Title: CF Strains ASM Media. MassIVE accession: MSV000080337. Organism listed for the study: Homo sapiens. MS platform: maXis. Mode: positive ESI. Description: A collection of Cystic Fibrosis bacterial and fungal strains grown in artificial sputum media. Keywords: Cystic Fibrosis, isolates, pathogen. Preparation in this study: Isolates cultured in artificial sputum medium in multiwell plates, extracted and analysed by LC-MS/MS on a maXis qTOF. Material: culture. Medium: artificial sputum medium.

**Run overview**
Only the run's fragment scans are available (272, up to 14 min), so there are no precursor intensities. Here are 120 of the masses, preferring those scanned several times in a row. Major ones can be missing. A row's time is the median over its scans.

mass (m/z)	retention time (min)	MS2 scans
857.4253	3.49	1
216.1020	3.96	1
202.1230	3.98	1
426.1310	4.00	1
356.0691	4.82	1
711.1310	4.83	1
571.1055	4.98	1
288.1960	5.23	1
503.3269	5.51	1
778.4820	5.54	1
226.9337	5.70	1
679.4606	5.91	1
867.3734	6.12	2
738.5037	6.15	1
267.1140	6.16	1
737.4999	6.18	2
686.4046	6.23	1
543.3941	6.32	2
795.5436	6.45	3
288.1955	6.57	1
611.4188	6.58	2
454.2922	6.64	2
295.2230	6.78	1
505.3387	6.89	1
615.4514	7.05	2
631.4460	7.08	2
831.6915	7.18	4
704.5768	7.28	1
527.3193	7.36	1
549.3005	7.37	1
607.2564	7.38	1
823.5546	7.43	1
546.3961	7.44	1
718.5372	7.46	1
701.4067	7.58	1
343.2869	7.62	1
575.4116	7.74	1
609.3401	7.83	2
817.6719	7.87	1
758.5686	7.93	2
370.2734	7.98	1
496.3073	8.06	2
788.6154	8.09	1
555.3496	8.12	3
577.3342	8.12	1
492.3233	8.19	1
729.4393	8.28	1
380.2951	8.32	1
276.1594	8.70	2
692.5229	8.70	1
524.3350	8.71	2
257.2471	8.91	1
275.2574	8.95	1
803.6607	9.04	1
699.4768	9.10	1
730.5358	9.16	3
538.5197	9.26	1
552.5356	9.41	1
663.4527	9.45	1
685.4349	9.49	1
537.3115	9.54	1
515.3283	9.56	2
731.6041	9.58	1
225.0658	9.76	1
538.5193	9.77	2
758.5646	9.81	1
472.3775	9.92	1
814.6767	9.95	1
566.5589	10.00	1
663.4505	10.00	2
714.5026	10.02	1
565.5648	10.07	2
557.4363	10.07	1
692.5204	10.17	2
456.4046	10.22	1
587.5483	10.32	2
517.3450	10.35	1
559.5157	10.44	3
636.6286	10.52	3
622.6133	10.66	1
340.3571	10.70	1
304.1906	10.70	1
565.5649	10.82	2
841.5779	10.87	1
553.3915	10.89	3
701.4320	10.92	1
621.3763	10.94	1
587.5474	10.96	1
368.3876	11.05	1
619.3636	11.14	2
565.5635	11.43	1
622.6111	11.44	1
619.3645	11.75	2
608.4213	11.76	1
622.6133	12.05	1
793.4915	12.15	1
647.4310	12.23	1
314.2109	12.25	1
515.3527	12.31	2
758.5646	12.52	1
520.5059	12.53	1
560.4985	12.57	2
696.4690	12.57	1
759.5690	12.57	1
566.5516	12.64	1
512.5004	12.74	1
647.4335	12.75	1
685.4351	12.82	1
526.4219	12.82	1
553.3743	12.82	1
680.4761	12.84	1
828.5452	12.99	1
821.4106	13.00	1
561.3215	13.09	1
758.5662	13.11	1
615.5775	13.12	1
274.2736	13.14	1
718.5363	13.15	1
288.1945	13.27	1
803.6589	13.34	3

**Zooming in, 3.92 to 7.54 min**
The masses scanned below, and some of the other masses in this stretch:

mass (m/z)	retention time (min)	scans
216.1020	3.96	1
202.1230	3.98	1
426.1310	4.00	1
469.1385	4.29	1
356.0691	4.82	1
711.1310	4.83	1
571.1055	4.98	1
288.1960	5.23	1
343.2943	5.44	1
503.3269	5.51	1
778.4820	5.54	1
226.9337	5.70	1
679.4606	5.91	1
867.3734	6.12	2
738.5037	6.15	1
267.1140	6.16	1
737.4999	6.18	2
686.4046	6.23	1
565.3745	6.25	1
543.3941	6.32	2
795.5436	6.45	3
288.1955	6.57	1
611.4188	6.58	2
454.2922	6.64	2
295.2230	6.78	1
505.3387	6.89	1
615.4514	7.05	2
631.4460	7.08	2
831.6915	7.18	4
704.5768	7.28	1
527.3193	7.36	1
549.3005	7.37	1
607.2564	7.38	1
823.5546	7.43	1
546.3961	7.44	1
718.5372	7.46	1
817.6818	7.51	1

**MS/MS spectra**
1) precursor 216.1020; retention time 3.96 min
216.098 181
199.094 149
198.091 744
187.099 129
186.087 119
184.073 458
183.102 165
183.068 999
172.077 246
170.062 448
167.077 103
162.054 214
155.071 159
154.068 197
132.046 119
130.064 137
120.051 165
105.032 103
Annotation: Neutral losses: H2O to 198.091.

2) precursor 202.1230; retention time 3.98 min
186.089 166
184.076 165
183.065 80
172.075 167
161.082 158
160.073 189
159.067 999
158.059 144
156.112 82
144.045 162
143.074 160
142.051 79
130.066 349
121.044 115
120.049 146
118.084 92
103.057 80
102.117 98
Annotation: Likely formula C13H15NO ([M+H]+, ion C13H16NO+).
Fragment ions: 130.066 C9H8N+ (C4H8O lost); 144.045 C9H6NO+ (C4H10 lost); 158.059 C10H8NO+ (C3H8 lost); 172.075 C11H10NO+ (C2H6 lost)

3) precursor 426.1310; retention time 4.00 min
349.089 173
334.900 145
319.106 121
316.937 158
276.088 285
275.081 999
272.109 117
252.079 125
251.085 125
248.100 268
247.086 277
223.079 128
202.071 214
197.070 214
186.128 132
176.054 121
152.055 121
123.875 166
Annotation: Tentative formulas, best first: C22H24N3O2S2+ 0.15.

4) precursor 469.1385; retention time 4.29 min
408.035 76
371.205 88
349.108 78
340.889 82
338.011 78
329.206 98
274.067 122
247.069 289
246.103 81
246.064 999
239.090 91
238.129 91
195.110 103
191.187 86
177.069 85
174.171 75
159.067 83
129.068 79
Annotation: Likely formula C13H9N3O ([2M+Na]+, ion C26H18N6NaO2+). Another ion of the same compound would help confirm this.
Fragment ions: 159.067 C8H7N4+; 246.064 C13H9N3NaO+; 246.103 C16H12N3+

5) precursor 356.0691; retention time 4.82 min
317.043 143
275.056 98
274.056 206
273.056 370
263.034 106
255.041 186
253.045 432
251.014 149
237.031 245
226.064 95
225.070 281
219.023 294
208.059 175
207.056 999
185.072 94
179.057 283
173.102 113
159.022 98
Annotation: Ion formula probably C17H14N3O4S+.
Ranked candidates for C17H13N3O4S [M+H]+: O=C(O)CNC(=O)CSC(=O)c1cccc2nc3ccccc3nc12 (in silico): 20%; other: 80%
Fragment ions: 185.072 C11H9N2O+; 207.056 C13H7N2O+; 219.023 C10H7N2O2S+; 255.041 C13H7N2O4+

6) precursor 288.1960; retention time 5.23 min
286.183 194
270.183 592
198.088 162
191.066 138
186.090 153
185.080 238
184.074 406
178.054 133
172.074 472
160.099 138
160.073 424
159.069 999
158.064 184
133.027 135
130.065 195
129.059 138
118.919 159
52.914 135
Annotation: Tentative formulas, best first: C18H26NO2+ 0.89. If right, neutral C18H25NO2, [M+H]+. Under C18H26NO2+: assigned product ions: 270.183 C18H24NO+, 186.090 C12H12NO+, 172.074 C11H10NO+, 133.027 C8H5O2+, 130.065 C9H8N+.

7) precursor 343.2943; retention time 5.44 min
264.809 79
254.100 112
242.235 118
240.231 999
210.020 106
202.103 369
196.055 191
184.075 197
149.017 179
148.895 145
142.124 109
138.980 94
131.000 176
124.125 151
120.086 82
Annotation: Ion formula C19H39N2O3+; adduct and structure open.

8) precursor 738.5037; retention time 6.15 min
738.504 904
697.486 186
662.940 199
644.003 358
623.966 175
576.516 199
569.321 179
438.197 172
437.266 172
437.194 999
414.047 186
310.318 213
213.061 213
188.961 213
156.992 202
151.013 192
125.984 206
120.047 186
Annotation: Ion formula probably C41H73NO8P+. This scan alone may not settle the call.

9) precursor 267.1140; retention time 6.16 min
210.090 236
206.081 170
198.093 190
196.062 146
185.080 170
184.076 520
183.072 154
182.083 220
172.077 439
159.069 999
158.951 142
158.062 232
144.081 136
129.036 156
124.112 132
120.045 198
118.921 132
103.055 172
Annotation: Tentative formulas, best first: C16H15N2O2+ 0.52. If right, neutral C16H14N2O2, [M+H]+. Under C16H15N2O2+: assigned product ions: 210.090 C14H12NO+, 198.093 C13H12NO+, 184.076 C12H10NO+, 172.077 C11H10NO+, 144.081 C10H10N+, 120.045 C7H6NO+, 103.055 C8H7+.

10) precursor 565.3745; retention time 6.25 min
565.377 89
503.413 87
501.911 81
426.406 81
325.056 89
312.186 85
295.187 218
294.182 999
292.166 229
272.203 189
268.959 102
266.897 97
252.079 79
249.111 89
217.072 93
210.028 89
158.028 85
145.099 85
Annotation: Ion formula probably C36H50N2NaO2+. Another ion of the same compound would help confirm this.
Fragment ions: 217.072 C13H10N2Na+; 252.079 C17H11NNa+; 272.203 C18H26NO+; 292.166 C18H23NNaO+; 294.182 C18H25NNaO+; 565.377 precursor

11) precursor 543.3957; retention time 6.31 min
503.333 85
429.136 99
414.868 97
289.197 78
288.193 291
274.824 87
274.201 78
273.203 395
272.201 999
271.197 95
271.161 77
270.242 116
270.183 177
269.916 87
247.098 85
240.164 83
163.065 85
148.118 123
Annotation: Ion formula probably C36H51N2O2+. This scan alone may not settle the call.
Fragment ions: 270.242 C16H32NO2+; 272.201 C18H26NO+

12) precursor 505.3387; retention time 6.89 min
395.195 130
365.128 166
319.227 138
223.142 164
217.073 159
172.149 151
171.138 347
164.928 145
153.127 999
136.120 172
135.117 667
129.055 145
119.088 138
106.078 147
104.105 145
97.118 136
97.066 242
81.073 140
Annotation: [M+H]+ of C26H48O9; probably Rha-C10-C10, CCCCCCCC(CC(=O)O)OC(=O)CC(CCCCCCC)OC1OC(C)C(O)C(O)C1O or a near isomer. Some main peaks are unassigned, so the spectrum may be mixed.

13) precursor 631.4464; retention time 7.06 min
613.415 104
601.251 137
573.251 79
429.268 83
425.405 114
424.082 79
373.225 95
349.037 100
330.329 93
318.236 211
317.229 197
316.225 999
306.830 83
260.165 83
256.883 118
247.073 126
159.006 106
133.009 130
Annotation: Ion formula probably C40H59N2O4+. Another ion of the same compound would help confirm this.
Fragment ions: 247.073 C12H11N2O4+; 260.165 C16H22NO2+; 316.225 C20H30NO2+

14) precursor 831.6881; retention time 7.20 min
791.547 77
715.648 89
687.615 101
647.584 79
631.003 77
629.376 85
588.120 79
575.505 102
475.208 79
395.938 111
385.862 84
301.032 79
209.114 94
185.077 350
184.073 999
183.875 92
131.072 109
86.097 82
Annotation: A weak lead: SM 42:1;O3, C47H95N2O7P, [M+H]+. This scan alone may not settle the call.
Fragment ions: 86.097 C5H12N+; 184.073 C5H15NO4P+

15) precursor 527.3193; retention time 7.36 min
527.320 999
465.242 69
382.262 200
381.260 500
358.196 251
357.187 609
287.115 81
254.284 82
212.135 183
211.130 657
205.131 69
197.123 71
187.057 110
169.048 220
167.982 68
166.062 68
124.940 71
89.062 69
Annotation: [M+Na]+ of C26H48O9; probably Rha-C10-C10, CCCCCCCC(CC(=O)O)OC(=O)CC(CCCCCCC)OC1OC(C)C(O)C(O)C1O or a near isomer.
Fragment ions: 169.048 C6H10NaO4+; 187.057 C6H12NaO5+; 211.130 C10H20NaO3+; 287.115 C13H19O7+; 357.187 C16H30NaO7+; 381.260 C20H38NaO5+; 527.320 precursor

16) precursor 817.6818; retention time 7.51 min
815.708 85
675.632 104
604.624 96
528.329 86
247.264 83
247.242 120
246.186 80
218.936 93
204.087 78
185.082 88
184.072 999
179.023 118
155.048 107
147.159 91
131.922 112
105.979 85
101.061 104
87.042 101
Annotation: A weak lead: PC O-38:2, C46H90NO7P, [M+NH4]+.
Fragment ions: 101.061 C5H9O2+; 155.048 C11H7O+; 184.072 C5H15NO4P+; 185.082 C9H13O4+; 246.186 C16H24NO+; 247.242 C18H31+

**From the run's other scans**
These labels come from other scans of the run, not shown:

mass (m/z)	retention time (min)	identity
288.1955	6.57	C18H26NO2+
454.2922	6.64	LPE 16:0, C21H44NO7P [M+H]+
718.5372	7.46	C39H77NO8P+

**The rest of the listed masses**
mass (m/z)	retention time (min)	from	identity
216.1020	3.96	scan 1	unlabelled
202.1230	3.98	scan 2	probably C13H15NO [M+H]+
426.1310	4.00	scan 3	unlabelled
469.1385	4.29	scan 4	probably C13H9N3O [2M+Na]+
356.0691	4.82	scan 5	tentatively C17H14N3O4S+
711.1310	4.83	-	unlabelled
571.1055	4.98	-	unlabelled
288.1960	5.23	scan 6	unlabelled
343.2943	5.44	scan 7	probably C19H39N2O3+
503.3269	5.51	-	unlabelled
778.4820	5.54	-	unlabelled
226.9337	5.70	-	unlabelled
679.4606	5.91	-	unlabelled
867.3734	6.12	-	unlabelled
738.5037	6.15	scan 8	tentatively C41H73NO8P+
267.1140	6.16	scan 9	unlabelled
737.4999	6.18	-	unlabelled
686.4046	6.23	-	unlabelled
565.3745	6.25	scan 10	tentatively C36H50N2NaO2+
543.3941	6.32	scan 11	tentatively C36H51N2O2+
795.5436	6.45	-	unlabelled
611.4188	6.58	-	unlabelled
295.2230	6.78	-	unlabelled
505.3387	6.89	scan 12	likely Rha-C10-C10 or an isomer, C26H48O9 [M+H]+ (the spectrum may be mixed)
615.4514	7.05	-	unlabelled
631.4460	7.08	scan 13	tentatively C40H59N2O4+
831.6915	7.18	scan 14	tentatively SM 42:1;O3, C47H95N2O7P [M+H]+
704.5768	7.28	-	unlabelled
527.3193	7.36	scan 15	likely Rha-C10-C10 or an isomer, C26H48O9 [M+Na]+
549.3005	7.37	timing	probably [M+2Na-H]+ of the molecule that gives 527.3193 (likely Rha-C10-C10 or an isomer)
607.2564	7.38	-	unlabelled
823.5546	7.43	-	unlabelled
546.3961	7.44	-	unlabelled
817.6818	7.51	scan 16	tentatively PC O-38:2, C46H90NO7P [M+NH4]+

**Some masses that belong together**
- At 7.36 min, 2 masses probably come from one molecule, likely Rha-C10-C10 or an isomer (C26H48O9): 527.3193 [M+Na]+ and 549.3005 [M+2Na-H]+.